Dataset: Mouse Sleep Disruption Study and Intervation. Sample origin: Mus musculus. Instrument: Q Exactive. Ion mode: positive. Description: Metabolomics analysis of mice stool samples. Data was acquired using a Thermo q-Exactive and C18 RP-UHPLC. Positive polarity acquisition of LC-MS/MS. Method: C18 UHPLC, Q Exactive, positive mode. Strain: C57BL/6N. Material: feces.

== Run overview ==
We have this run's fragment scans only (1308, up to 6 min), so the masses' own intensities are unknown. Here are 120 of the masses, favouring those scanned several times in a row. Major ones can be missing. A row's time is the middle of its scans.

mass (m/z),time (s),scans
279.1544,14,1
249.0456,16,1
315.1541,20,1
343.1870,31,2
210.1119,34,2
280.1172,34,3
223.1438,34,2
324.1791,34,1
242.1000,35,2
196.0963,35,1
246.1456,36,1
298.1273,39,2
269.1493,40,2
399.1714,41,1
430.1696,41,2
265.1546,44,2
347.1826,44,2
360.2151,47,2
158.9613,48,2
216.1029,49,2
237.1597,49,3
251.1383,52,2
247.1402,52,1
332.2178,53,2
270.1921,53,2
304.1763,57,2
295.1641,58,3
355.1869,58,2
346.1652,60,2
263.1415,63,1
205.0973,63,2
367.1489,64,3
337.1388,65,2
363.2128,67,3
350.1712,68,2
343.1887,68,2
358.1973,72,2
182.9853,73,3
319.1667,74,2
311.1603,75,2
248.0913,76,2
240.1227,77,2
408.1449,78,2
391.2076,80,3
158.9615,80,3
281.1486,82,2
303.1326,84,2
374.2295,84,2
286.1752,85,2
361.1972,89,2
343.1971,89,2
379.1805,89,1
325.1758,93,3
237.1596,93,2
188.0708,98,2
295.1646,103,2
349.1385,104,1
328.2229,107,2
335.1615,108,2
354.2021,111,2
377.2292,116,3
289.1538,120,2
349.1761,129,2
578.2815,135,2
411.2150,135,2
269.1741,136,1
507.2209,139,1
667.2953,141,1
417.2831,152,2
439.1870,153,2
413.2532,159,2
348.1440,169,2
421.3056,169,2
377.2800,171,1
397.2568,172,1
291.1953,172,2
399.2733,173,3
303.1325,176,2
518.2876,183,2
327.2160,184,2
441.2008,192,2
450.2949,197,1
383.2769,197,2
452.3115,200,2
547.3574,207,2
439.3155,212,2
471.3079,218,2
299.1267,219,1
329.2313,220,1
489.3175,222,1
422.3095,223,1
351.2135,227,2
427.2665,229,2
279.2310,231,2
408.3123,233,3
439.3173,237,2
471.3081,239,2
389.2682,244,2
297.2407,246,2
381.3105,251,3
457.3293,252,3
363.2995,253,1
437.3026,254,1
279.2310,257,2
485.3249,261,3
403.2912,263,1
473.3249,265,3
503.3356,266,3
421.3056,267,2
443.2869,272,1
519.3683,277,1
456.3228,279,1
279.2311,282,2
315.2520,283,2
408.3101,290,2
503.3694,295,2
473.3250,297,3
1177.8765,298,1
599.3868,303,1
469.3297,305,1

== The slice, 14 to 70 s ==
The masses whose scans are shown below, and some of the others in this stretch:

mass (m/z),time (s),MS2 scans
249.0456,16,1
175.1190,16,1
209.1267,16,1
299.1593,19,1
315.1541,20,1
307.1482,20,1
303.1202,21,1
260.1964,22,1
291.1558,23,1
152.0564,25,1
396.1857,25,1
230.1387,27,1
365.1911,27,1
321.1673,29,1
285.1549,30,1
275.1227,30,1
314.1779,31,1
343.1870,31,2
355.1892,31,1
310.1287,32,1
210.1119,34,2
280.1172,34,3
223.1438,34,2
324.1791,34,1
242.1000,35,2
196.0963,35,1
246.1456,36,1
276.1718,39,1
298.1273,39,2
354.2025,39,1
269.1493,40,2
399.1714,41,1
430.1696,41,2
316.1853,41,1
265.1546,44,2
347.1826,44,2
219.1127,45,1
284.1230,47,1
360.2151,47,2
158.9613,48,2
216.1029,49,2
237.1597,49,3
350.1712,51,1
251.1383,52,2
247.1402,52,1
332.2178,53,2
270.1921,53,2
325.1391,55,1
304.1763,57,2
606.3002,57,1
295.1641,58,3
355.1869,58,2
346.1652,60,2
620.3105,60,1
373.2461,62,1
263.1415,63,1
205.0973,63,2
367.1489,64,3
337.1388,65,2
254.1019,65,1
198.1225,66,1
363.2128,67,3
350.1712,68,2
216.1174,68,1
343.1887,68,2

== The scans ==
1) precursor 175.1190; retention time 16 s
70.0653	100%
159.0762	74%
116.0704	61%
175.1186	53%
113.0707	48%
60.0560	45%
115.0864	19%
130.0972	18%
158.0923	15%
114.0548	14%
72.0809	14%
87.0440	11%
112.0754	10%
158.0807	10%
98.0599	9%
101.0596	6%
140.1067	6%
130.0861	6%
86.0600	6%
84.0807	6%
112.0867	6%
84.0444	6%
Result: The ion is C6H15N4O2+. Possibly formed in the source.
Peaks:
70.0653 C4H8N+
72.0809 C4H10N+
84.0444 C4H6NO+ (loss of C2H9N3O)
84.0807 C5H10N+ (loss of CH5N3O2)
86.0600 C4H8NO+ (loss of C2H7N3O)
87.0440 C4H7O2+ (loss of C2H8N4)
98.0599 C5H8NO+ (loss of CH7N3O)
112.0867 C5H10N3+ (loss of CH5NO2)
113.0707 C5H9N2O+ (loss of CH6N2O)
114.0548 C5H8NO2+ (loss of CH7N3)
115.0864 C5H11N2O+ (loss of CH4N2O)
116.0704 C5H10NO2+ (loss of CH5N3)
158.0923 C6H12N3O2+ (loss of NH3)
175.1186 C6H15N4O2+ (precursor)

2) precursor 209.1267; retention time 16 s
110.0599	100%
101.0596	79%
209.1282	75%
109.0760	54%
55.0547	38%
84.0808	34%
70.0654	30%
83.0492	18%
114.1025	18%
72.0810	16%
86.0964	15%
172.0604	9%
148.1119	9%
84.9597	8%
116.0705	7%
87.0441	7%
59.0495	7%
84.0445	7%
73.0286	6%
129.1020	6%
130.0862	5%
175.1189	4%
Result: The ion is C11H17N2O2+.
Peaks:
55.0547 C4H7+
59.0495 C3H7O+
70.0654 C4H8N+
72.0810 C4H10N+
73.0286 C3H5O2+
83.0492 C5H7O+
84.0445 C4H6NO+
84.0808 C5H10N+
86.0964 C5H12N+
87.0441 C4H7O2+
101.0596 C5H9O2+
109.0760 C6H9N2+
110.0599 C6H8NO+ (loss of C5H9NO)
116.0705 C5H10NO2+ (loss of C6H7N)
129.1020 C6H13N2O+ (loss of C5H4O)
148.1119 C10H14N+ (loss of CH3NO2)
209.1282 C11H17N2O2+ (precursor)

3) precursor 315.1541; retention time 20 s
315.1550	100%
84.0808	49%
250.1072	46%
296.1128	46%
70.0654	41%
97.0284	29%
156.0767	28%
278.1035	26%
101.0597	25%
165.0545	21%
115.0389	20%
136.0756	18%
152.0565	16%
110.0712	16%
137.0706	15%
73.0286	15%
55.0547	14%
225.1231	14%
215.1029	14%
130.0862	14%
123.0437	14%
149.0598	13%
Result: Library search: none. Ranked ion formulas (unconfirmed): C14H23N2O6+, score 0.11. Low-mass fragments fit 115.0389 C5H7O3+, 84.0808 C5H10N+, 73.0286 C3H5O2+, 70.0654 C4H8N+, 55.0547 C4H7+. Often a marker: 84.0808 (lysine or pipecolate immonium), 70.0654 (proline immonium); isomers are possible.

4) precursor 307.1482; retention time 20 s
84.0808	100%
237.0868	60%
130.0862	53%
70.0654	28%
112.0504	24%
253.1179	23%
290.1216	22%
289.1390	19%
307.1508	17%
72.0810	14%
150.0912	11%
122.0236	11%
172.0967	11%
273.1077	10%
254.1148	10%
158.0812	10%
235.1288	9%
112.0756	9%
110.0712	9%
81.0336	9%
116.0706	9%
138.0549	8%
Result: Ion C12H23N2O7+, likely [M+H]+ of C12H22N2O7; structure open. Likely class: Carboxylic acids and derivatives.
Peaks:
70.0654 C4H8N+
72.0810 C4H10N+
81.0336 C5H5O+
84.0808 C5H10N+
112.0756 C6H10NO+
116.0706 C5H10NO2+
122.0236 C6H4NO2+
138.0549 C7H8NO2+
150.0912 C9H12NO+
158.0812 C7H12NO3+
172.0967 C8H14NO3+
235.1288 C9H19N2O5+ (loss of C3H4O2)
237.0868 C11H13N2O4+
253.1179 C12H17N2O4+ (loss of 3 H2O)
273.1077 C11H17N2O6+
289.1390 C12H21N2O6+ (loss of H2O)
290.1216 C12H20NO7+ (loss of NH3)
307.1508 C12H23N2O7+ (precursor)

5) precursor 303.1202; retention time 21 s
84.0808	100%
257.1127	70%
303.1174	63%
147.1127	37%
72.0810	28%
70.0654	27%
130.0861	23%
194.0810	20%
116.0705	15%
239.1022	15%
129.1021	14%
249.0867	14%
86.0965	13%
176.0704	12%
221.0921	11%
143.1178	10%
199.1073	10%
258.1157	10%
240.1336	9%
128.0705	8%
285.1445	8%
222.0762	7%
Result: Ion C12H19N2O7+, likely [M+H]+ of C12H18N2O7; structure open. Likely class: Carboxylic acids and derivatives.
Peaks:
70.0654 C4H8N+
72.0810 C4H10N+
84.0808 C5H10N+
86.0965 C5H12N+
116.0705 C5H10NO2+
128.0705 C6H10NO2+
129.1021 C6H13N2O+
143.1178 C7H15N2O+
147.1127 C6H15N2O2+
176.0704 C10H10NO2+
194.0810 C10H12NO3+
199.1073 C9H15N2O3+
221.0921 C11H13N2O3+
222.0762 C11H12NO4+
239.1022 C11H15N2O4+ (loss of CH2O2 + H2O)
249.0867 C12H13N2O4+ (loss of 3 H2O)
257.1127 C11H17N2O5+ (loss of CH2O2)
303.1174 C12H19N2O7+ (precursor)

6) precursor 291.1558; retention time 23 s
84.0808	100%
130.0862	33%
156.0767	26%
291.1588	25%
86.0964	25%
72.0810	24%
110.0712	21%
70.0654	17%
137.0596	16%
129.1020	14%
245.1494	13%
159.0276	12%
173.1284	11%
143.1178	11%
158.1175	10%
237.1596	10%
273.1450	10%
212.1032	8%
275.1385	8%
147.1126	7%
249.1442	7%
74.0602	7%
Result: Ion C12H23N2O6+, likely [M+H]+ of C12H22N2O6; structure open. Likely class: Carboxylic acids and derivatives.
Peaks:
70.0654 C4H8N+
72.0810 C4H10N+
74.0602 C3H8NO+
84.0808 C5H10N+
86.0964 C5H12N+
129.1020 C6H13N2O+
137.0596 C8H9O2+
143.1178 C7H15N2O+
147.1126 C6H15N2O2+
158.1175 C8H16NO2+
173.1284 C8H17N2O2+
245.1494 C11H21N2O4+ (loss of CH2O2)
249.1442 C10H21N2O5+ (loss of C2H2O)
273.1450 C12H21N2O5+ (loss of H2O)
Possible structures for C12H22N2O6 [M+H]+ (probability):
CC(O)(CC(=O)O)CC(=O)NC(CCCCN)C(=O)O 17%
CC(O)(CC(=O)O)CC(=O)NCCCCC(N)C(=O)O (in silico) 6%
something else 77%

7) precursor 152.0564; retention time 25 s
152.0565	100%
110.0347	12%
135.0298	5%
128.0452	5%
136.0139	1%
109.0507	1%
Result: The ion is C5H6N5O+. Likely class: Imidazopyrimidines.
Peaks:
109.0507 C4H5N4+ (loss of HNCO)
110.0347 C4H4N3O+ (loss of CH2N2)
135.0298 C5H3N4O+ (loss of NH3)
152.0565 C5H6N5O+ (precursor)

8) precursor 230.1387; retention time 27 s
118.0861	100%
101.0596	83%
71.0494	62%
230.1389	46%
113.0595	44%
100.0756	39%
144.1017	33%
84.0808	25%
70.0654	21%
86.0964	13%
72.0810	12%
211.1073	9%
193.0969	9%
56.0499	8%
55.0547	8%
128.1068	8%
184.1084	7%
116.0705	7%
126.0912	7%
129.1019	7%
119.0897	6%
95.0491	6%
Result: Ion C11H20NO4+, likely [M+H]+ of C11H19NO4; structure open.
Peaks:
55.0547 C4H7+
56.0499 C3H6N+
70.0654 C4H8N+
71.0494 C4H7O+
72.0810 C4H10N+
84.0808 C5H10N+
86.0964 C5H12N+
95.0491 C6H7O+
100.0756 C5H10NO+
101.0596 C5H9O2+
113.0595 C6H9O2+
116.0705 C5H10NO2+
118.0861 C5H12NO2+
126.0912 C7H12NO+
128.1068 C7H14NO+
144.1017 C7H14NO2+ (loss of C4H6O2)
230.1389 C11H20NO4+ (precursor)
Possible structures for C11H19NO4 [M+H]+ (probability):
3-methyl-2-(5-oxohexanoylamino)butanoic acid, CC(=O)CCCC(=O)NC(C(=O)O)C(C)C 26%
CCCC(=O)CC(=O)NC(C(=O)O)C(C)C (in silico) 4%
something else 70%

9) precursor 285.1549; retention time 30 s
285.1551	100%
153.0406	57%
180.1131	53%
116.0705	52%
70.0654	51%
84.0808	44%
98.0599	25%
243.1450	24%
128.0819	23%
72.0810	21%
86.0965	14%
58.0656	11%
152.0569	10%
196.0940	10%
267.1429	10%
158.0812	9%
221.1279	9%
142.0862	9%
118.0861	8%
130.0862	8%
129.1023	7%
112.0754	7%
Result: Ion C12H21N4O4+, likely [M+H]+ of C12H20N4O4; structure open.
Peaks:
58.0656 C3H8N+
70.0654 C4H8N+
72.0810 C4H10N+
84.0808 C5H10N+
86.0965 C5H12N+
98.0599 C5H8NO+
112.0754 C6H10NO+
116.0705 C5H10NO2+
118.0861 C5H12NO2+
128.0819 C5H10N3O+
129.1023 C6H13N2O+
142.0862 C7H12NO2+
152.0569 C7H8N2O2+•
153.0406 C5H5N4O2+
158.0812 C7H12NO3+
180.1131 C9H14N3O+
196.0940 C8H12N4O2+•
243.1450 C10H19N4O3+ (loss of C2H2O)
285.1551 C12H21N4O4+ (precursor)

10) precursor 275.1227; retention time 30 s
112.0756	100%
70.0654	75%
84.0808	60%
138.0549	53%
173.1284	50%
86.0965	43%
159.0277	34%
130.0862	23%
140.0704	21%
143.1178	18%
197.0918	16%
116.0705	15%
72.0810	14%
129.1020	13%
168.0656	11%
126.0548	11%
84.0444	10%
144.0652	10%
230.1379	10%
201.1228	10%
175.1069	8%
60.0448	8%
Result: Ion C11H19N2O6+, likely [M+H]+ of C11H18N2O6; structure open. Likely class: Carboxylic acids and derivatives.
Peaks:
60.0448 C2H6NO+
70.0654 C4H8N+
72.0810 C4H10N+
84.0444 C4H6NO+
84.0808 C5H10N+
86.0965 C5H12N+
112.0756 C6H10NO+
116.0705 C5H10NO2+
126.0548 C6H8NO2+
129.1020 C6H13N2O+
138.0549 C7H8NO2+
140.0704 C7H10NO2+
143.1178 C7H15N2O+
144.0652 C6H10NO3+
159.0277 C6H7O5+
168.0656 C8H10NO3+
173.1284 C8H17N2O2+
175.1069 C7H15N2O3+
197.0918 C9H13N2O3+ (loss of C2H6O3)
201.1228 C9H17N2O3+ (loss of C2H2O3)
Possible structures for C11H18N2O6 [M+H]+ (probability):
CC(=O)NCCCC(NC(=O)CCC(=O)O)C(=O)O (in silico) 9%
CC(=O)NC(CCCNC(=O)CCC(=O)O)C(=O)O (in silico) 6%
something else 85%

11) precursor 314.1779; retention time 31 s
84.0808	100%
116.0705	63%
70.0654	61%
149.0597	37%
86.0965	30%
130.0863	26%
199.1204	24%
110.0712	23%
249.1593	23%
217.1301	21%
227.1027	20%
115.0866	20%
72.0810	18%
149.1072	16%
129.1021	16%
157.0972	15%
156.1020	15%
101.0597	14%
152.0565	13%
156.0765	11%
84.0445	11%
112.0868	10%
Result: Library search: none. Ranked ion formulas (unconfirmed): C16H28NO3S+, score 0.33. Low-mass fragments fit 116.0705 C5H10NO2+, 115.0866 C5H11N2O+, 86.0965 C5H12N+, 84.0808 C5H10N+, 84.0445 C4H6NO+, 72.0810 C4H10N+, 70.0654 C4H8N+. Often a marker: 86.0965 (leucine or isoleucine immonium), 84.0808 (lysine or pipecolate immonium), 70.0654 (proline immonium); isomers are possible.

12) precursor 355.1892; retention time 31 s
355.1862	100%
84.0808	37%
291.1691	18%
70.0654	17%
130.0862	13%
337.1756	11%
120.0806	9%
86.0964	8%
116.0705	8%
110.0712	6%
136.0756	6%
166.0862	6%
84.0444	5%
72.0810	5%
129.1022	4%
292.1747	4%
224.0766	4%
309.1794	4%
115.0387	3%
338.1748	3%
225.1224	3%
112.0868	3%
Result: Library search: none. Ranked ion formulas (unconfirmed): C14H31N2O6S+, score 0.13. Low-mass fragments fit 120.0806 C8H10N+, 116.0705 C5H10NO2+, 115.0387 C5H7O3+, 86.0964 C5H12N+, 84.0808 C5H10N+, 84.0444 C4H6NO+, 72.0810 C4H10N+, 70.0654 C4H8N+. Often a marker: 120.0806 (phenylalanine immonium), 86.0964 (leucine or isoleucine immonium), 84.0808 (lysine or pipecolate immonium); isomers are possible.

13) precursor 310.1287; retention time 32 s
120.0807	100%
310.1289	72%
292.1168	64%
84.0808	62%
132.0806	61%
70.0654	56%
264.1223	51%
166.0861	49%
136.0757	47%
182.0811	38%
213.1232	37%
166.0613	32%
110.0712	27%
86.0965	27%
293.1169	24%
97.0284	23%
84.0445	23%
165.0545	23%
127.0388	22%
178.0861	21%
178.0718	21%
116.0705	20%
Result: Ion formula probably C15H20NO6+.
Peaks:
70.0654 C4H8N+
84.0445 C4H6NO+
84.0808 C5H10N+
86.0965 C5H12N+
97.0284 C5H5O2+
116.0705 C5H10NO2+
120.0807 C8H10N+
127.0388 C6H7O3+
132.0806 C9H10N+
136.0757 C8H10NO+
165.0545 C9H9O3+
166.0613 C9H10O3+•
166.0861 C9H12NO2+
178.0718 C6H12NO5+
178.0861 C10H12NO2+
182.0811 C9H12NO3+
264.1223 C14H18NO4+ (loss of CH2O2)
292.1168 C15H18NO5+ (loss of H2O)
310.1289 C15H20NO6+ (precursor)

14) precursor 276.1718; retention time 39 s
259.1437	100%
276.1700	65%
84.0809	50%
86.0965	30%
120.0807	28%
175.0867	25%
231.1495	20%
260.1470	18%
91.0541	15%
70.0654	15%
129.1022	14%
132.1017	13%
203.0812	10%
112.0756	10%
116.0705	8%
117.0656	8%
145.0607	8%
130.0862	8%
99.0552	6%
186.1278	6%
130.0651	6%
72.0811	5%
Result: The ion is C15H22N3O2+. Likely class: Carboxylic acids and derivatives.
Peaks:
70.0654 C4H8N+
72.0811 C4H10N+
84.0809 C5H10N+
86.0965 C5H12N+
91.0541 C7H7+
99.0552 C4H7N2O+
112.0756 C6H10NO+
116.0705 C5H10NO2+
117.0656 C4H9N2O2+
120.0807 C8H10N+
129.1022 C6H13N2O+
130.0651 C9H8N+
132.1017 C6H14NO2+
175.0867 C10H11N2O+
186.1278 C13H16N+ (loss of C2H6N2O2)
203.0812 C11H11N2O2+ (loss of C4H11N)
231.1495 C14H19N2O+ (loss of CH3NO)
259.1437 C15H19N2O2+ (loss of NH3)
276.1700 C15H22N3O2+ (precursor)
Possible structures for C15H21N3O2 [M+H]+ (probability):
3-(4-aminobutyl)-6-benzylpiperazine-2,5-dione, NCCCCC1NC(=O)C(Cc2ccccc2)NC1=O 41%
something else 59%

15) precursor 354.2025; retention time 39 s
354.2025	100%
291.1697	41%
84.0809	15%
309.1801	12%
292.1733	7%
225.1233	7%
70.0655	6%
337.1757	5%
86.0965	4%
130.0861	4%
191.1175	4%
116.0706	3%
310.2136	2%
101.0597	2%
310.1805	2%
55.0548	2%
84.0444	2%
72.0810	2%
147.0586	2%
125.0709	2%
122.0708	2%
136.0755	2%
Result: Ion formula probably C17H28N3O5+.
Peaks:
55.0548 C4H7+
70.0655 C4H8N+
72.0810 C4H10N+
84.0444 C4H6NO+
84.0809 C5H10N+
86.0965 C5H12N+
101.0597 C5H9O2+
116.0706 C5H10NO2+
122.0708 C6H8N3+
125.0709 C6H9N2O+
136.0755 C8H10NO+
191.1175 C11H15N2O+
225.1233 C11H17N2O3+
291.1697 C16H23N2O3+ (loss of CH5NO2)
309.1801 C16H25N2O4+ (loss of CH3NO)
310.2136 C16H28N3O3+ (loss of CO2)
337.1757 C17H25N2O5+ (loss of NH3)
354.2025 C17H28N3O5+ (precursor)

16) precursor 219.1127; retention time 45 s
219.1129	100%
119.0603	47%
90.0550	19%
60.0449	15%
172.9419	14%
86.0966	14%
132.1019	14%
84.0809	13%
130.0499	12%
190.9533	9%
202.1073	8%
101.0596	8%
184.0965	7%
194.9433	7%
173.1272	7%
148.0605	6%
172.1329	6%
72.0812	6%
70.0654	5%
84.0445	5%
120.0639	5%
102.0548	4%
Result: The ion is C12H15N2O2+. Possibly formed in the source.
Peaks:
60.0449 C2H6NO+
70.0654 C4H8N+
72.0812 C4H10N+
84.0445 C4H6NO+
84.0809 C5H10N+
90.0550 C3H8NO2+
101.0596 C5H9O2+
102.0548 C4H8NO2+
119.0603 C7H7N2+
219.1129 C12H15N2O2+ (precursor)

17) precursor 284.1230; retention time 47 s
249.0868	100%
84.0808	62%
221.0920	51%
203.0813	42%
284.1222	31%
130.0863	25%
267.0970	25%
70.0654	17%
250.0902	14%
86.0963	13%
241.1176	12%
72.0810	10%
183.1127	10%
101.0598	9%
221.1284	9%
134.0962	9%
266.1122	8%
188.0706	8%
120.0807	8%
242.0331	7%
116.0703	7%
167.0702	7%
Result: The ion is C12H18N3O5+. Likely class: Carboxylic acids and derivatives.
Peaks:
70.0654 C4H8N+
72.0810 C4H10N+
84.0808 C5H10N+
86.0963 C5H12N+
101.0598 C5H9O2+
116.0703 C5H10NO2+
120.0807 C8H10N+
134.0962 C9H12N+
167.0702 C9H11O3+
183.1127 C9H15N2O2+
188.0706 C11H10NO2+
203.0813 C11H11N2O2+
221.0920 C11H13N2O3+ (loss of CH5NO2)
241.1176 C11H17N2O4+ (loss of HNCO)
249.0868 C12H13N2O4+ (loss of H2O + NH3)
266.1122 C12H16N3O4+ (loss of H2O)
267.0970 C12H15N2O5+ (loss of NH3)
284.1222 C12H18N3O5+ (precursor)

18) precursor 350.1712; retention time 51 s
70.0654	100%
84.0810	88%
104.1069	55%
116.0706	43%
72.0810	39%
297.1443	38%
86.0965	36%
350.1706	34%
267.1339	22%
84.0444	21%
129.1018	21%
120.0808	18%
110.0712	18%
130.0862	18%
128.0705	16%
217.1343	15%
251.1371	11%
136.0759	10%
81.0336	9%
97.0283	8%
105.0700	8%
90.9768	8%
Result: Ion C17H24N3O5+, likely [M+H]+ of C17H23N3O5; structure open.
Peaks:
70.0654 C4H8N+
72.0810 C4H10N+
81.0336 C5H5O+
84.0444 C4H6NO+
84.0810 C5H10N+
86.0965 C5H12N+
97.0283 C5H5O2+
104.1069 C5H14NO+
105.0700 C8H9+
110.0712 C5H8N3+
116.0706 C5H10NO2+
120.0808 C8H10N+
128.0705 C6H10NO2+
129.1018 C6H13N2O+
136.0759 C8H10NO+
217.1343 C13H17N2O+
267.1339 C13H19N2O4+ (loss of C4H5NO)
297.1443 C14H21N2O5+ (loss of C3H3N)
350.1706 C17H24N3O5+ (precursor)

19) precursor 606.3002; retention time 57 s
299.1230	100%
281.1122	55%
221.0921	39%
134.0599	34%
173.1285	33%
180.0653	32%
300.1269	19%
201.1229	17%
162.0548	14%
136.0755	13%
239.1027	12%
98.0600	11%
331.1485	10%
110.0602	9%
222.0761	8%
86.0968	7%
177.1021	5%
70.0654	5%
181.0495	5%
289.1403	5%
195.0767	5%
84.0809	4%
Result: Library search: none. No formula scored well. Low-mass fragments fit 110.0602 C6H8NO+, 86.0968 C5H12N+, 70.0654 C4H8N+.

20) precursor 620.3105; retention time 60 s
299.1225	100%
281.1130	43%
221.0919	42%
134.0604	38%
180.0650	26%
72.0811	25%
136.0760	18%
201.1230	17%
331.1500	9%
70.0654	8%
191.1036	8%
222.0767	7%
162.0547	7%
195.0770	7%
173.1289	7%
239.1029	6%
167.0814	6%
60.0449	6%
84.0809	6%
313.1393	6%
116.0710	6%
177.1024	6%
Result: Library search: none. No formula scored well. Low-mass fragments fit 136.0760 C8H10NO+, 116.0710 C5H10NO2+, 84.0809 C5H10N+, 72.0811 C4H10N+, 70.0654 C4H8N+, 60.0449 C2H6NO+. Often a marker: 136.0760 (tyrosine immonium); isomers are possible.

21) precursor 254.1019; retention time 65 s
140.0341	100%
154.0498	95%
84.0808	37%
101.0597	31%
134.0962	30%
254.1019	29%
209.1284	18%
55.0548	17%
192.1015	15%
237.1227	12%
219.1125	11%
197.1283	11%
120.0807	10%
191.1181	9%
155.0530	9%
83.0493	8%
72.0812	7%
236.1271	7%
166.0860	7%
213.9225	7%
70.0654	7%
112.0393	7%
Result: The ion is C12H16NO5+.
Peaks:
55.0548 C4H7+
70.0654 C4H8N+
72.0812 C4H10N+
83.0493 C5H7O+
84.0808 C5H10N+
101.0597 C5H9O2+
112.0393 C5H6NO2+
120.0807 C8H10N+
134.0962 C9H12N+
140.0341 C6H6NO3+
154.0498 C7H8NO3+
166.0860 C9H12NO2+ (loss of C3H4O3)
192.1015 C11H14NO2+ (loss of CH2O3)
254.1019 C12H16NO5+ (precursor)

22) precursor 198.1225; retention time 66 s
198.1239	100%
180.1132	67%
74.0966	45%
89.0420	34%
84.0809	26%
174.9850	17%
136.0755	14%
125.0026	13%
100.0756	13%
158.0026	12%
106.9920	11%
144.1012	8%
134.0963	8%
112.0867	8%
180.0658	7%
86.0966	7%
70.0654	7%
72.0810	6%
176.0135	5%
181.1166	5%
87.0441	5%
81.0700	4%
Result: Ion C9H16N3O2+, likely [M+H]+ of C9H15N3O2; structure open.
Peaks:
70.0654 C4H8N+
72.0810 C4H10N+
74.0966 C4H12N+
81.0700 C6H9+
84.0809 C5H10N+
86.0966 C5H12N+
87.0441 C4H7O2+
100.0756 C5H10NO+ (loss of C4H6N2O)
112.0867 C5H10N3+ (loss of C4H6O2)
136.0755 C8H10NO+ (loss of CH6N2O)
144.1012 C7H14NO2+ (loss of C2H2N2)
180.1132 C9H14N3O+ (loss of H2O)
198.1239 C9H16N3O2+ (precursor)
Possible structures for C9H15N3O2 [M+H]+ (probability):
2-amino-6-imidazol-1-ylhexanoic acid, NC(CCCCn1ccnc1)C(=O)O 11%
something else 89%

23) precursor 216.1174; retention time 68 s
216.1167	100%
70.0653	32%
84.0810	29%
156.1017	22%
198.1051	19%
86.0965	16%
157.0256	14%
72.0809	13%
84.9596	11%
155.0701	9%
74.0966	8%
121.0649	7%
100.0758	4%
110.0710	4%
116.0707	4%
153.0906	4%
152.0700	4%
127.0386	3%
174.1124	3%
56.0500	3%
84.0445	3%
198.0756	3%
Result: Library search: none. No formula scored well. Low-mass fragments fit 86.0965 C5H12N+, 84.0810 C5H10N+, 84.0445 C4H6NO+, 74.0966 C4H12N+, 72.0809 C4H10N+, 70.0653 C4H8N+, 56.0500 C3H6N+. Often a marker: 86.0965 (leucine or isoleucine immonium), 84.0810 (lysine or pipecolate immonium), 70.0653 (proline immonium); isomers are possible.

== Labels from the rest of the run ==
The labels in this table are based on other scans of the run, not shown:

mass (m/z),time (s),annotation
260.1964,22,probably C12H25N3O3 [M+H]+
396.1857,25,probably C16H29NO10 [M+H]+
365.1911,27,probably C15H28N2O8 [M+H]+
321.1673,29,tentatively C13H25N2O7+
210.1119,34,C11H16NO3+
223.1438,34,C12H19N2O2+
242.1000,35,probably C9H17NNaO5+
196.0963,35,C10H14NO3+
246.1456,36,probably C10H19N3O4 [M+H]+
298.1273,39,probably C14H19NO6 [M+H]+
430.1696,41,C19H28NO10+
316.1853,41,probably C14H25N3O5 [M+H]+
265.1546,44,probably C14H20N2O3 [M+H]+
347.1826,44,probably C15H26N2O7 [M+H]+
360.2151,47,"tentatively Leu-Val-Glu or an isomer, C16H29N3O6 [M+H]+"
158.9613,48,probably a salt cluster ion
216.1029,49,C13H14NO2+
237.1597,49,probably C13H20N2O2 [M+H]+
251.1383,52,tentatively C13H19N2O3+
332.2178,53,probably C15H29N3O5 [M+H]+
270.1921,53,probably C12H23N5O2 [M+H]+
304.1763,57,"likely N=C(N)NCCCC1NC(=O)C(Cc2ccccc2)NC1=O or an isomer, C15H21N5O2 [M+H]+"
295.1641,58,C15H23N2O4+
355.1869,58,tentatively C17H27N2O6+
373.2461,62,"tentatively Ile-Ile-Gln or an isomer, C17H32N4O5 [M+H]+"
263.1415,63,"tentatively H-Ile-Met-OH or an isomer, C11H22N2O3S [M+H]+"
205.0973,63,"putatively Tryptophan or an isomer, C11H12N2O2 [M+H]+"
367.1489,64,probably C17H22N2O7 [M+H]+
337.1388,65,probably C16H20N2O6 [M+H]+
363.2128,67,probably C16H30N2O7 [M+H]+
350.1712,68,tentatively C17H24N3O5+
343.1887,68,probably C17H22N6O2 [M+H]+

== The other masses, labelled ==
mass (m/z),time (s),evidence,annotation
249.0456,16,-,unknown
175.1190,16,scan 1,C6H15N4O2+
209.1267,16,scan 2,C11H17N2O2+
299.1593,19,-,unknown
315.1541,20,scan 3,unknown
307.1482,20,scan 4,probably C12H22N2O7 [M+H]+
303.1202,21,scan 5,probably C12H18N2O7 [M+H]+
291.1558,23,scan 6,probably C12H22N2O6 [M+H]+
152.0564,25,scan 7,C5H6N5O+
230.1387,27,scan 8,probably C11H19NO4 [M+H]+
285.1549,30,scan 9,probably C12H20N4O4 [M+H]+
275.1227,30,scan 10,probably C11H18N2O6 [M+H]+
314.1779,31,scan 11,unknown
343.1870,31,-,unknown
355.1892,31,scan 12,unknown
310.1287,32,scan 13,tentatively C15H20NO6+
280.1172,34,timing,probably [M+H-H2O]+ of the molecule that gives 298.1273 (C14H19NO6)
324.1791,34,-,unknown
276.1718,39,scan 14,C15H22N3O2+
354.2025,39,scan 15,tentatively C17H28N3O5+
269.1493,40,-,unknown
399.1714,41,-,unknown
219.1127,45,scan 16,probably C12H15N2O2+
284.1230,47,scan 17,C12H18N3O5+
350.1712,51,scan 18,probably C17H23N3O5 [M+H]+
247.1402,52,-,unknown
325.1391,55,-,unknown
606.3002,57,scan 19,unknown
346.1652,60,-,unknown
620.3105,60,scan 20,unknown
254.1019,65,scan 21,C12H16NO5+
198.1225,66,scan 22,probably C9H15N3O2 [M+H]+
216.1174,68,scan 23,unknown

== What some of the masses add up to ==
- At 39 s, 2 masses probably come from one molecule, C14H19NO6: 298.1273 [M+H]+ and 280.1172 [M+H-H2O]+.